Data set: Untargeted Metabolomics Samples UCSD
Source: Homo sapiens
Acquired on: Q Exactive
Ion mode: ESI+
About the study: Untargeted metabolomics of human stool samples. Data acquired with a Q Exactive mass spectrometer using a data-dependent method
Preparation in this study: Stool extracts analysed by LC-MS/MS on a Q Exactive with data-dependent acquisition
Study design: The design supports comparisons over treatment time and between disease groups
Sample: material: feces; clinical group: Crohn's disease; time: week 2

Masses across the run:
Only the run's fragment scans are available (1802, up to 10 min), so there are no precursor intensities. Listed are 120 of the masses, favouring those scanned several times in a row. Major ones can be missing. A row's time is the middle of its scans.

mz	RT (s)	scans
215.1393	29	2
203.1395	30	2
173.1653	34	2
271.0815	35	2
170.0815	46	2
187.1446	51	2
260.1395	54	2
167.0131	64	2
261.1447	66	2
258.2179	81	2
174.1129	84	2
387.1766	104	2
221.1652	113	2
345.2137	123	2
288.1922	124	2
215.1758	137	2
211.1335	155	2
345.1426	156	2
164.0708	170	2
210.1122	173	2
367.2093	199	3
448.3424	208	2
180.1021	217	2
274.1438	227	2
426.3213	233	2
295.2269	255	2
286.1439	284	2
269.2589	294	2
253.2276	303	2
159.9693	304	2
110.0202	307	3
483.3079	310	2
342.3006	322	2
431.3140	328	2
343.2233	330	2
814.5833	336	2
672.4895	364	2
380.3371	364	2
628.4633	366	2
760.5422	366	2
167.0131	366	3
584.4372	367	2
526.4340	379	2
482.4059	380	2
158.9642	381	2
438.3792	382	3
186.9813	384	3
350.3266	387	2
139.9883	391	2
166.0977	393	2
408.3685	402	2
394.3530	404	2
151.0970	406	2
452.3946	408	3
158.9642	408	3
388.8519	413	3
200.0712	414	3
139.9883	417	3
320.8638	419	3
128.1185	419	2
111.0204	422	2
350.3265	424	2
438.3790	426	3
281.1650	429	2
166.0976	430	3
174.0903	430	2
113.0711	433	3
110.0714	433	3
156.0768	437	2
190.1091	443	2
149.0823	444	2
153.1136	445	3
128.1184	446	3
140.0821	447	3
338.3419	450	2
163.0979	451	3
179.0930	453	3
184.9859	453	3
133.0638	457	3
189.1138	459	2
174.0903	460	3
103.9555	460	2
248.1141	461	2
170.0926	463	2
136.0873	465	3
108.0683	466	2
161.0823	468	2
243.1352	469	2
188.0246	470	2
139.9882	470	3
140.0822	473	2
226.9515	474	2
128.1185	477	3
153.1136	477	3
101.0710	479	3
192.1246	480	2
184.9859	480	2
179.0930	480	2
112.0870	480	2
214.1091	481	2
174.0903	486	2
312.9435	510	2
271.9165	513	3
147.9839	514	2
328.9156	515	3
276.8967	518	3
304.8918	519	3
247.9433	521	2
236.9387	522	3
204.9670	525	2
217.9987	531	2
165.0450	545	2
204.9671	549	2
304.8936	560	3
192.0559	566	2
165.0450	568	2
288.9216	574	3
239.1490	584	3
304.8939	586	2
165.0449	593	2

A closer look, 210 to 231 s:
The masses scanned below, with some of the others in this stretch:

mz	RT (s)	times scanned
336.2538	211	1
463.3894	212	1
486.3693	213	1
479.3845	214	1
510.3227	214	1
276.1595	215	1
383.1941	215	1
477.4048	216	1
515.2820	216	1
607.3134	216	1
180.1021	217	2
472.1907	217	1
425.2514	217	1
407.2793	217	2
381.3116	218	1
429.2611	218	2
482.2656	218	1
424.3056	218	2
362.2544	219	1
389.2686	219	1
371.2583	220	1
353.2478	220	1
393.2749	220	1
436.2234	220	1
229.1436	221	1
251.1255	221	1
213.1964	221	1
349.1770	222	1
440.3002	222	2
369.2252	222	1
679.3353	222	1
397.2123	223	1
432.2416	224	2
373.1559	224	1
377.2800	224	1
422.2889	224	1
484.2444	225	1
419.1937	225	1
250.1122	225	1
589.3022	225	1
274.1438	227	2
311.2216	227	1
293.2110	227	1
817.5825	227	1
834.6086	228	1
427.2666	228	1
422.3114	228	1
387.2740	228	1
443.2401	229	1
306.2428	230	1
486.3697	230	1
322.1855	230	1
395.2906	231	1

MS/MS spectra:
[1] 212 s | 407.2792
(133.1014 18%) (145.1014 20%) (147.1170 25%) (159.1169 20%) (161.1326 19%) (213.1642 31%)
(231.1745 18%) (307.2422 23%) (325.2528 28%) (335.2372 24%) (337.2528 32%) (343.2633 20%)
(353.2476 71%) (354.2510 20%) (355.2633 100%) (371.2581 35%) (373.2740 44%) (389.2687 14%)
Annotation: Composition C24H39O5+; not identified further. Confidence 1.00.
Annotated peaks:
389.2687 C24H37O4+ (H2O lost)
371.2581 C24H35O3+ (2 H2O lost)
353.2476 C24H33O2+ (3 H2O lost)
343.2633 C23H35O2+ (CH2O2 + H2O lost)
335.2372 C24H31O+
325.2528 C23H33O+
307.2422 C23H31+
231.1745 C16H23O+
213.1642 C16H21+
161.1326 C12H17+
159.1169 C12H15+
147.1170 C11H15+
145.1014 C11H13+
133.1014 C10H13+

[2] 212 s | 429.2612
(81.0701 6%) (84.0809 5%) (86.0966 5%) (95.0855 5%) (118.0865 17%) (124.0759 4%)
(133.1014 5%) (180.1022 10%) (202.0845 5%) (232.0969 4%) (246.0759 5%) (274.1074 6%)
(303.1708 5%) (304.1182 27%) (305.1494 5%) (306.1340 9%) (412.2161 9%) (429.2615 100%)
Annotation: Fragments with one fitting formula: 133.1014 C10H13+, 124.0759 C7H10NO+, 118.0865 C5H12NO2+, 95.0855 C7H11+, 86.0966 C5H12N+, 84.0809 C5H10N+, 81.0701 C6H9+.

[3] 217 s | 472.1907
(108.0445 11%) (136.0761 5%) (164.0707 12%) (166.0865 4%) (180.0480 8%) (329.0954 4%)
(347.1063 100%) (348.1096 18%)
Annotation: Fragments with one fitting formula: 136.0761 C8H10NO+, 108.0445 C6H6NO+.

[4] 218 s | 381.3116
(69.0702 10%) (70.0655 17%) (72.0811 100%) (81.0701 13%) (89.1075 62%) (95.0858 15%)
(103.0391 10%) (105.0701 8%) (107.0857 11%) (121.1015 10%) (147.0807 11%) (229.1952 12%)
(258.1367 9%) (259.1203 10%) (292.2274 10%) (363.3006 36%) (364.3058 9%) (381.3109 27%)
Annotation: Ion C22H41N2O3+, likely [M+H]+ of C22H40N2O3; structure open. Confidence 0.78.
Candidates for C22H40N2O3 [M+H]+, with the chance of each:
CCCCCC(O)C=CC1CCC(=O)C1CCCCC(=O)NCCCCN (in silico) 11%
none of these 89%
Annotated peaks:
381.3109 C22H41N2O3+ (precursor)
363.3006 C22H39N2O2+ (H2O lost)
292.2274 C18H30NO2+ (C4H11NO lost)
147.0807 C10H11O+
121.1015 C9H13+
107.0857 C8H11+
105.0701 C8H9+
103.0391 C4H7O3+
95.0858 C7H11+
89.1075 C4H13N2+
81.0701 C6H9+
72.0811 C4H10N+
70.0655 C4H8N+
69.0702 C5H9+

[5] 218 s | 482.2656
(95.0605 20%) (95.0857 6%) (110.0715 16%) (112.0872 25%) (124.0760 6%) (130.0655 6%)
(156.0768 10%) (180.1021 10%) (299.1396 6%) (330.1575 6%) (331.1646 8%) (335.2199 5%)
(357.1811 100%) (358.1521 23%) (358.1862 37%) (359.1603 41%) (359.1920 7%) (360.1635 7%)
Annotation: Fragments with one fitting formula: 156.0768 C6H10N3O2+, 130.0655 C9H8N+, 124.0760 C7H10NO+, 112.0872 C5H10N3+, 110.0715 C5H8N3+, 95.0857 C7H11+, 95.0605 C5H7N2+.

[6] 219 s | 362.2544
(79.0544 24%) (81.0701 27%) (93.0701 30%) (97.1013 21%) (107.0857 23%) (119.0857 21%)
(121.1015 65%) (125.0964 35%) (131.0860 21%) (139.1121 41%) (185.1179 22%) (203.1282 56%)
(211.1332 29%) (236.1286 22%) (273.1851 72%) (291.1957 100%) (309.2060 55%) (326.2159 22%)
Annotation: Ion C18H36NO6+, likely [M+NH4]+ of C18H32O6; structure open. Confidence 0.98.
Candidates for C18H32O6 [M+NH4]+, with the chance of each:
delta14-10-PhytoF, CCC(O)C=CC1OC(C(O)CCCCCCCC(=O)O)CC1O 15%
delta14-9-PhytoF, CCC(O)C=CC(O)C1CC(O)C(CCCCCCCC(=O)O)O1 7%
FA 18:2+4O, CCC(O)C1CC(O)C(C=CC(O)CCCCCCCC(=O)O)O1 4%
9-hydroxy-10-oxooctadecanedioic acid, O=C(O)CCCCCCCC(=O)C(O)CCCCCCCC(=O)O 3%
none of these 71%
Annotated peaks:
309.2060 C18H29O4+ (2 H2O + NH3 lost)
291.1957 C18H27O3+
273.1851 C18H25O2+
203.1282 C10H19O4+
185.1179 C10H17O3+
139.1121 C9H15O+
131.0860 C10H11+
125.0964 C8H13O+
121.1015 C9H13+
119.0857 C9H11+
107.0857 C8H11+
97.1013 C7H13+
93.0701 C7H9+
81.0701 C6H9+
79.0544 C6H7+

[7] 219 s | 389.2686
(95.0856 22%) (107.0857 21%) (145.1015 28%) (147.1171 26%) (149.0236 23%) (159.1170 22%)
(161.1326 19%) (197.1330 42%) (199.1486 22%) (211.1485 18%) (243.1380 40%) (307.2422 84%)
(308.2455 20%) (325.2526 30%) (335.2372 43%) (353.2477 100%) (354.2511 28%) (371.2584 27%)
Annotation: Composition C24H37O4+; not identified further. Confidence 1.00.
Annotated peaks:
371.2584 C24H35O3+ (H2O lost)
353.2477 C24H33O2+ (2 H2O lost)
335.2372 C24H31O+ (3 H2O lost)
325.2526 C23H33O+ (CH2O2 + H2O lost)
307.2422 C23H31+
243.1380 C16H19O2+
211.1485 C16H19+
199.1486 C15H19+
197.1330 C15H17+
161.1326 C12H17+
159.1170 C12H15+
149.0236 C8H5O3+
147.1171 C11H15+
145.1015 C11H13+
107.0857 C8H11+
95.0856 C7H11+

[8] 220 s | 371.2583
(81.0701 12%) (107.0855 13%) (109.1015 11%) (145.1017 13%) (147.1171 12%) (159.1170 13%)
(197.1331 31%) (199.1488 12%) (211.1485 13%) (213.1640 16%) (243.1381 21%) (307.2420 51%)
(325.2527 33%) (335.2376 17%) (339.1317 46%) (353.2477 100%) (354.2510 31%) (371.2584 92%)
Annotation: Composition C24H35O3+; not identified further. Confidence 1.00. Class: Steroids and steroid derivatives.
Annotated peaks:
371.2584 C24H35O3+ (precursor)
353.2477 C24H33O2+ (H2O lost)
335.2376 C24H31O+ (2 H2O lost)
325.2527 C23H33O+ (CH2O2 lost)
307.2420 C23H31+ (CH2O2 + H2O lost)
243.1381 C16H19O2+
213.1640 C16H21+
211.1485 C16H19+
199.1488 C15H19+
197.1331 C15H17+
159.1170 C12H15+
147.1171 C11H15+
145.1017 C11H13+
109.1015 C8H13+
107.0855 C8H11+
81.0701 C6H9+

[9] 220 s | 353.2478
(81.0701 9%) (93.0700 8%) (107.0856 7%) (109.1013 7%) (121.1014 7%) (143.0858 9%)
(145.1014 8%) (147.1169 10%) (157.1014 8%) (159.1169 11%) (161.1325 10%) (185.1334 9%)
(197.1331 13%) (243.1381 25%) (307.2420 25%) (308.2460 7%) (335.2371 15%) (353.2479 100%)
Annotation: Composition C24H33O2+; not identified further. Confidence 0.99.
Annotated peaks:
353.2479 C24H33O2+ (precursor)
335.2371 C24H31O+ (H2O lost)
307.2420 C23H31+ (CH2O2 lost)
243.1381 C16H19O2+
197.1331 C15H17+
185.1334 C14H17+
161.1325 C12H17+
159.1169 C12H15+
157.1014 C12H13+
147.1169 C11H15+
145.1014 C11H13+
143.0858 C11H11+
121.1014 C9H13+
109.1013 C8H13+
107.0856 C8H11+
93.0700 C7H9+
81.0701 C6H9+

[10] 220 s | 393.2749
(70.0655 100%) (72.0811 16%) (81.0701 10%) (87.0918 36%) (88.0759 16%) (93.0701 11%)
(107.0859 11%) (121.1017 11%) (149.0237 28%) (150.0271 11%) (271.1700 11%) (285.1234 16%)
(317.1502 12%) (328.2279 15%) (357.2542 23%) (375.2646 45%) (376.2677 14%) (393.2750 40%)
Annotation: Ion C22H37N2O4+, likely [M+H]+ of C22H36N2O4; structure open. Confidence 0.81.
Annotated peaks:
393.2750 C22H37N2O4+ (precursor)
375.2646 C22H35N2O3+ (H2O lost)
357.2542 C22H33N2O2+ (2 H2O lost)
328.2279 C21H30NO2+
149.0237 C8H5O3+
121.1017 C9H13+
107.0859 C8H11+
93.0701 C7H9+
88.0759 C4H10NO+
87.0918 C4H11N2+
81.0701 C6H9+
72.0811 C4H10N+
70.0655 C4H8N+

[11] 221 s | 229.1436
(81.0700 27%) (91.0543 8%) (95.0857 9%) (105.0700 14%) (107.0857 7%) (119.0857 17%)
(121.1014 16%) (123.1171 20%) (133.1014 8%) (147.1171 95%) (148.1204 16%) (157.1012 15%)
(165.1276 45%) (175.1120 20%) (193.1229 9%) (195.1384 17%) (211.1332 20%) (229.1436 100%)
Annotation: Level 3: C12H20O4 | [M+H]+ | FA 12:2;O2 or isomer. The places of the oxygens and of any double bond are not determined.
Annotated peaks:
229.1436 C12H21O4+ (precursor)
193.1229 C12H17O2+ (2 H2O lost)
175.1120 C12H15O+ (3 H2O lost)
165.1276 C11H17O+ (CH2O2 + H2O lost)
157.1012 C12H13+
147.1171 C11H15+
133.1014 C10H13+
123.1171 C9H15+
121.1014 C9H13+
119.0857 C9H11+
107.0857 C8H11+
105.0700 C8H9+
95.0857 C7H11+
91.0543 C7H7+
81.0700 C6H9+

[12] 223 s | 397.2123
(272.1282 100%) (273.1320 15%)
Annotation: Composition C23H29N2O4+; not identified further. Confidence 0.97.
Annotated peaks:
272.1282 C16H18NO3+

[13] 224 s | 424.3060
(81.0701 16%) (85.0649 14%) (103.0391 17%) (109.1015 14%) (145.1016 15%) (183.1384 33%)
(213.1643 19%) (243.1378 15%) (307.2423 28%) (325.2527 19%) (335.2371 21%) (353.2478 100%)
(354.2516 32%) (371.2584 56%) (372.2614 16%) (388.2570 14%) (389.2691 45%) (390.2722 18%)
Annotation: Likely 3-alpha-7-beta-12-keto, CC(CCC(=O)O)C1CCC2C3C(O)CC4CC(O)CCC4(C)C3CC(=O)C12C (C24H38O5, [M+NH4]+). Confidence 0.77.
Candidates for C24H38O5 [M+NH4]+, with the chance of each:
3-alpha-7-beta-12-keto, CC(CCC(=O)O)C1CCC2C3C(O)CC4CC(O)CCC4(C)C3CC(=O)C12C 77%
CC(CCC(=O)O)C1CCC2C3CCC4CC(O)CCC4(C)C3C(O)C(=O)C12C 5%
CC(CCC(=O)O)C1CC(=O)C2C3CCC4CC(O)CCC4(C)C3CC(O)C12C 5%
none of these 13%
Annotated peaks:
389.2691 C24H37O4+ (H2O + NH3 lost)
371.2584 C24H35O3+ (2 H2O + NH3 lost)
353.2478 C24H33O2+
335.2371 C24H31O+
325.2527 C23H33O+
307.2423 C23H31+
213.1643 C16H21+
183.1384 C11H19O2+
145.1016 C11H13+
109.1015 C8H13+
103.0391 C4H7O3+
85.0649 C5H9O+
81.0701 C6H9+

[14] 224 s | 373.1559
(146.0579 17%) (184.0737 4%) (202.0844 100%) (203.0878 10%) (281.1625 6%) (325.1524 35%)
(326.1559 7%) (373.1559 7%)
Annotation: Precursor loses CH4S to 325.1524. Candidate ion formulas, none certain: C18H26N2NaO3S+ 0.16.

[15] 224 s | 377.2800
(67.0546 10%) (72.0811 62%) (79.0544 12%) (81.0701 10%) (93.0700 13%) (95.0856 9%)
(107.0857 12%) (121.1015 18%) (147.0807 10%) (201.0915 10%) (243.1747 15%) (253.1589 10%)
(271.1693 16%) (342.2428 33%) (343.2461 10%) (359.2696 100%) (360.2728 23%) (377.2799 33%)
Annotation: Ion C22H37N2O3+, likely [M+H]+ of C22H36N2O3; structure open. Confidence 0.94.
Annotated peaks:
377.2799 C22H37N2O3+ (precursor)
359.2696 C22H35N2O2+ (H2O lost)
342.2428 C22H32NO2+ (H2O + NH3 lost)
243.1747 C17H23O+
201.0915 C13H13O2+
147.0807 C10H11O+
121.1015 C9H13+
107.0857 C8H11+
95.0856 C7H11+
93.0700 C7H9+
81.0701 C6H9+
79.0544 C6H7+
72.0811 C4H10N+
67.0546 C5H7+

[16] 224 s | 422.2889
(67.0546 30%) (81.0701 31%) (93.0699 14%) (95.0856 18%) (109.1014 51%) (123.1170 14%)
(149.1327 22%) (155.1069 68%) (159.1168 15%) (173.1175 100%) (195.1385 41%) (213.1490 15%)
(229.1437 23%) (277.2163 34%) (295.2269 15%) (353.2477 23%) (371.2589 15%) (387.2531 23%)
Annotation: Ion C24H40NO5+, likely [M+NH4]+ of C24H36O5; structure open. A better scan would help confirm this. Confidence 0.72.
Candidates for C24H36O5 [M+NH4]+, with the chance of each:
3a-7,12-diketo-cholanic-acid, CC(CCC(=O)O)C1CCC2C3C(=O)CC4CC(O)CCC4(C)C3CC(=O)C12C 25%
3alpha-Hydroxy-1,7-dioxo-5beta-cholan-24-oic Acid, CC(CCC(=O)O)C1CCC2C3C(=O)CC4CC(O)CC(=O)C4(C)C3CCC12C 4%
none of these 71%
Annotated peaks:
387.2531 C24H35O4+ (H2O + NH3 lost)
295.2269 C18H31O3+
277.2163 C18H29O2+
229.1437 C12H21O4+
213.1490 C12H21O3+
195.1385 C12H19O2+
173.1175 C9H17O3+
159.1168 C12H15+
155.1069 C9H15O2+
149.1327 C11H17+
123.1170 C9H15+
109.1014 C8H13+
95.0856 C7H11+
93.0699 C7H9+
81.0701 C6H9+
67.0546 C5H7+

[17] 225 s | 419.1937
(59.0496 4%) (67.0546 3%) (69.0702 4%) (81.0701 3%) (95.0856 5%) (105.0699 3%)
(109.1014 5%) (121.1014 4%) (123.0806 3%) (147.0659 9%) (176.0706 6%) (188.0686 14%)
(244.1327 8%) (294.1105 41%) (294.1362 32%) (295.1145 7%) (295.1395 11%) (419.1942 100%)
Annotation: Composition C23H28N2NaO4+; not identified further. This ion alone may not settle the call. Confidence 0.93.
Annotated peaks:
419.1942 C23H28N2NaO4+ (precursor)
294.1362 C18H18N2O2+•
294.1105 C16H17NNaO3+
244.1327 C15H18NO2+
188.0686 C9H11NNaO2+
176.0706 C10H10NO2+
147.0659 C6H11O4+
123.0806 C8H11O+
121.1014 C9H13+
109.1014 C8H13+
105.0699 C8H9+
95.0856 C7H11+
81.0701 C6H9+
69.0702 C5H9+
67.0546 C5H7+
59.0496 C3H7O+

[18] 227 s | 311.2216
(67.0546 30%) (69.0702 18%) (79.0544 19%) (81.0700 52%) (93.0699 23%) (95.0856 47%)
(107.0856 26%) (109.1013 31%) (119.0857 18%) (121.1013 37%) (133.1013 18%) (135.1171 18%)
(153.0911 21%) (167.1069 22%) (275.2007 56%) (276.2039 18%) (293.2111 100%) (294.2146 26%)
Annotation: Composition C18H31O4+; not identified further. Confidence 1.00.
Annotated peaks:
293.2111 C18H29O3+ (H2O lost)
275.2007 C18H27O2+ (2 H2O lost)
167.1069 C10H15O2+
153.0911 C9H13O2+
135.1171 C10H15+
133.1013 C10H13+
121.1013 C9H13+
119.0857 C9H11+
109.1013 C8H13+
107.0856 C8H11+
95.0856 C7H11+
93.0699 C7H9+
81.0700 C6H9+
79.0544 C6H7+
69.0702 C5H9+
67.0546 C5H7+

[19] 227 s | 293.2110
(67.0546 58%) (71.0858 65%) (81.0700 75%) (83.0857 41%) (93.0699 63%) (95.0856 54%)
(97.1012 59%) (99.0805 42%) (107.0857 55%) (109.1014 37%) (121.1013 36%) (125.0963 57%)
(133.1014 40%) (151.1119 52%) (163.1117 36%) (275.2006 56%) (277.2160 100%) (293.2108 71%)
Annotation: Composition C18H29O3+; not identified further. Confidence 1.00.
Annotated peaks:
293.2108 C18H29O3+ (precursor)
275.2006 C18H27O2+ (H2O lost)
163.1117 C11H15O+
151.1119 C10H15O+
133.1014 C10H13+
125.0963 C8H13O+
121.1013 C9H13+
109.1014 C8H13+
107.0857 C8H11+
99.0805 C6H11O+
97.1012 C7H13+
95.0856 C7H11+
93.0699 C7H9+
83.0857 C6H11+
81.0700 C6H9+
71.0858 C5H11+
67.0546 C5H7+

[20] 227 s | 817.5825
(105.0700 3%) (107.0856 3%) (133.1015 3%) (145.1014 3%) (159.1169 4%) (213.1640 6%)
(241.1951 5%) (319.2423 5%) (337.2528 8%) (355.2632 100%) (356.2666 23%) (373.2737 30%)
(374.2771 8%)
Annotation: Composition C48H81O10+; not identified further. Confidence 1.00. Class: Steroids and steroid derivatives.
Annotated peaks:
373.2737 C24H37O3+
355.2632 C24H35O2+
337.2528 C24H33O+
319.2423 C24H31+
241.1951 C18H25+
213.1640 C16H21+
159.1169 C12H15+

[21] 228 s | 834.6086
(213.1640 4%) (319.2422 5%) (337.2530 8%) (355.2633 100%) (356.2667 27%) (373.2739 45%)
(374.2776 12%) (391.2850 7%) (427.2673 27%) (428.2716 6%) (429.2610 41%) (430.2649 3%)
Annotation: Composition C48H84NO10+; not identified further. Confidence 0.95.
Annotated peaks:
391.2850 C24H39O4+
373.2739 C24H37O3+
355.2633 C24H35O2+
337.2530 C24H33O+
319.2422 C24H31+
213.1640 C16H21+

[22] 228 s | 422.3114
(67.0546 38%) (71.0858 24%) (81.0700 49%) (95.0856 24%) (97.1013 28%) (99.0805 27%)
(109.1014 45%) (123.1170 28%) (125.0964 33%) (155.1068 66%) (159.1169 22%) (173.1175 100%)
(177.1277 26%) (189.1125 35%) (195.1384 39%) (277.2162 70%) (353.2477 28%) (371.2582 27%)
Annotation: Likely the lipid MG 18:1;O3 (C21H40O7, [M+NH4]+). Confidence 0.82.
Annotated peaks:
277.2162 C18H29O2+
195.1384 C12H19O2+
189.1125 C9H17O4+
177.1277 C12H17O+
173.1175 C9H17O3+
159.1169 C12H15+
155.1068 C9H15O2+
125.0964 C8H13O+
123.1170 C9H15+
109.1014 C8H13+
99.0805 C6H11O+
97.1013 C7H13+
95.0856 C7H11+
81.0700 C6H9+
71.0858 C5H11+
67.0546 C5H7+

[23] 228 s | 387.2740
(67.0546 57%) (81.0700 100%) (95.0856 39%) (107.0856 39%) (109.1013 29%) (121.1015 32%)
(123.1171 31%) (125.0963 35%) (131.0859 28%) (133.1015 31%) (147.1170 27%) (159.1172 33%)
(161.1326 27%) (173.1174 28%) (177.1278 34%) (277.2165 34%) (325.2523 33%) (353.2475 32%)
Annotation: Ion C21H39O6+, likely [M+H]+ of C21H38O6; structure open. Confidence 0.85.
Annotated peaks:
277.2165 C18H29O2+
177.1278 C12H17O+
173.1174 C9H17O3+
161.1326 C12H17+
159.1172 C12H15+
147.1170 C11H15+
133.1015 C10H13+
131.0859 C10H11+
125.0963 C8H13O+
123.1171 C9H15+
121.1015 C9H13+
109.1013 C8H13+
107.0856 C8H11+
95.0856 C7H11+
81.0700 C6H9+
67.0546 C5H7+

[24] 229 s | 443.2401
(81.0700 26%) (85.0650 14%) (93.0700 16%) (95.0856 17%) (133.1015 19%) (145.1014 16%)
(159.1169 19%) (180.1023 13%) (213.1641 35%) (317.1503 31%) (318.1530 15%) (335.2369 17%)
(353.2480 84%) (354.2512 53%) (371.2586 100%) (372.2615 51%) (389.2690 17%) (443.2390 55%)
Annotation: Elutes with scan 22, and together they fit one molecule, C21H40O7, as [M+NH4]+ there and [M+K]+ here. The ion is then C21H40KO7+.

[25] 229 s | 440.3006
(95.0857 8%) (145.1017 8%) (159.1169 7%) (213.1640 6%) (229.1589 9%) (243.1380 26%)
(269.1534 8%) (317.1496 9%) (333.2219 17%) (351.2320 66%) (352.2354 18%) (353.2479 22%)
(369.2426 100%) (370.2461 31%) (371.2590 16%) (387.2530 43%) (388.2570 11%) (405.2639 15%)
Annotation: Ion C24H42NO6+, likely [M+NH4]+ of C24H38O6; structure open. Confidence 0.96.
Candidates for C24H38O6 [M+NH4]+, with the chance of each:
CC(CCC(=O)O)C1CCC2C3C(=O)C(O)C4CC(O)CCC4(C)C3CC(O)C12C 8%
CC(CCC(=O)O)C1CCC2C3C(O)CC4CC(O)CCC4(C)C3C(O)C(=O)C12C 5%
none of these 87%
Annotated peaks:
405.2639 C24H37O5+ (H2O + NH3 lost)
387.2530 C24H35O4+ (2 H2O + NH3 lost)
369.2426 C24H33O3+
351.2320 C24H31O2+
229.1589 C16H21O+
213.1640 C16H21+
159.1169 C12H15+
145.1017 C11H13+
95.0857 C7H11+

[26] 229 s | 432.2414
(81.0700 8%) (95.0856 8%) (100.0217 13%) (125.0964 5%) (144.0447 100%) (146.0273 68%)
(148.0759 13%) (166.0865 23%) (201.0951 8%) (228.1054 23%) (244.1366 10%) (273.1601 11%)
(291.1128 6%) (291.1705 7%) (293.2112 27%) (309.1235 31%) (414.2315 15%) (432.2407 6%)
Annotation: Ion C21H38NO6S+, likely [M+H]+ of C21H37NO6S; structure open. Confidence 0.87.
Annotated peaks:
432.2407 C21H38NO6S+ (precursor)
414.2315 C21H36NO5S+ (H2O lost)
293.2112 C18H29O3+
244.1366 C12H22NO2S+
228.1054 C11H18NO2S+
201.0951 C10H17O2S+
166.0865 C9H12NO2+
148.0759 C9H10NO+
146.0273 C5H8NO2S+
144.0447 C9H6NO+
125.0964 C8H13O+
100.0217 C4H6NS+
95.0856 C7H11+
81.0700 C6H9+

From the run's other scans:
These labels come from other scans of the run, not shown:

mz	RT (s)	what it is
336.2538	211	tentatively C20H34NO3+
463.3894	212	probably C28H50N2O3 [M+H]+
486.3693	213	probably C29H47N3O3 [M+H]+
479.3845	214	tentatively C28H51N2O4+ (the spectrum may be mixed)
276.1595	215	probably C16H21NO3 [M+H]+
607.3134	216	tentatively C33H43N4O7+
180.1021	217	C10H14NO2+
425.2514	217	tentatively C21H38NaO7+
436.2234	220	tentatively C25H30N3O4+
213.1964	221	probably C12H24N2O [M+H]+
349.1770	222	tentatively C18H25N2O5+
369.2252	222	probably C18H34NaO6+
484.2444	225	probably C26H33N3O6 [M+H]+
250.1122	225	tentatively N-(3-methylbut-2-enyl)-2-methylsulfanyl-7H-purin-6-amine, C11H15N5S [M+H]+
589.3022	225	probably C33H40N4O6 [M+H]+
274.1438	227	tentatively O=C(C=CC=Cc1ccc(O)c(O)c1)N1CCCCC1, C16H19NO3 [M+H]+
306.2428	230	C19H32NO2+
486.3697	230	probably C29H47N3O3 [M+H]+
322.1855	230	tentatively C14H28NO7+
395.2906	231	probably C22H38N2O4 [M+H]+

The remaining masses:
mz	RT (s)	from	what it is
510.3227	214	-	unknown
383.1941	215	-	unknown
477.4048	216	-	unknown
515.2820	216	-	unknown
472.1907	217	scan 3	unknown
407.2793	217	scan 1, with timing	probably [M+H]+ of the molecule that gives 424.3056 (likely 3-alpha-7-beta-12-keto)
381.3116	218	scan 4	probably C22H40N2O3 [M+H]+
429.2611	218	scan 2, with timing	probably [M+Na]+ of the molecule that gives 424.3056 (likely 3-alpha-7-beta-12-keto)
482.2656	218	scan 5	unknown
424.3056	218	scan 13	likely 3-alpha-7-beta-12-keto, C24H38O5 [M+NH4]+
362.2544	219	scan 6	probably C18H32O6 [M+NH4]+
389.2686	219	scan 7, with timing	probably [M+H-H2O]+ of the molecule that gives 424.3056 (likely 3-alpha-7-beta-12-keto)
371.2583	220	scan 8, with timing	probably [M+H-2H2O]+ of the molecule that gives 424.3056 (likely 3-alpha-7-beta-12-keto)
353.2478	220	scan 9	C24H33O2+
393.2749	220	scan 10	probably C22H36N2O4 [M+H]+
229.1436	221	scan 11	tentatively FA 12:2;O2 or an isomer, C12H20O4 [M+H]+
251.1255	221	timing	probably [M+Na]+ of the molecule that gives 229.1436 (tentatively FA 12:2;O2 or an isomer)
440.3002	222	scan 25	probably C24H38O6 [M+NH4]+
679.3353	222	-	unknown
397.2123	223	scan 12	C23H29N2O4+
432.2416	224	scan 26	probably C21H37NO6S [M+H]+
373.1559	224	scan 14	unknown
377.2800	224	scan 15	probably C22H36N2O3 [M+H]+
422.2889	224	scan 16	probably C24H36O5 [M+NH4]+
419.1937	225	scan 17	probably C23H28N2NaO4+
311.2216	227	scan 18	C18H31O4+
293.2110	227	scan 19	C18H29O3+
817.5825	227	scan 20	C48H81O10+
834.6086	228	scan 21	C48H84NO10+
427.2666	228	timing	probably [M+Na]+ of the molecule that gives 422.3114 (likely MG 18:1;O3)
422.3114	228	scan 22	likely MG 18:1;O3, C21H40O7 [M+NH4]+
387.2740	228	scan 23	probably C21H38O6 [M+H]+
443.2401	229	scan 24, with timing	probably [M+K]+ of the molecule that gives 422.3114 (likely MG 18:1;O3)

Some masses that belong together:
- At 218 s, 5 masses probably come from one molecule, likely 3-alpha-7-beta-12-keto (C24H38O5): 424.3056 [M+NH4]+, 407.2793 [M+H]+, 429.2611 [M+Na]+, 389.2686 [M+H-H2O]+ and 371.2583 [M+H-2H2O]+.
- At 221 s, 2 masses probably come from one molecule, tentatively FA 12:2;O2 or an isomer (C12H20O4): 229.1436 [M+H]+ and 251.1255 [M+Na]+.
- At 228 s, 3 masses probably come from one molecule, likely MG 18:1;O3 (C21H40O7): 422.3114 [M+NH4]+, 427.2666 [M+Na]+ and 443.2401 [M+K]+.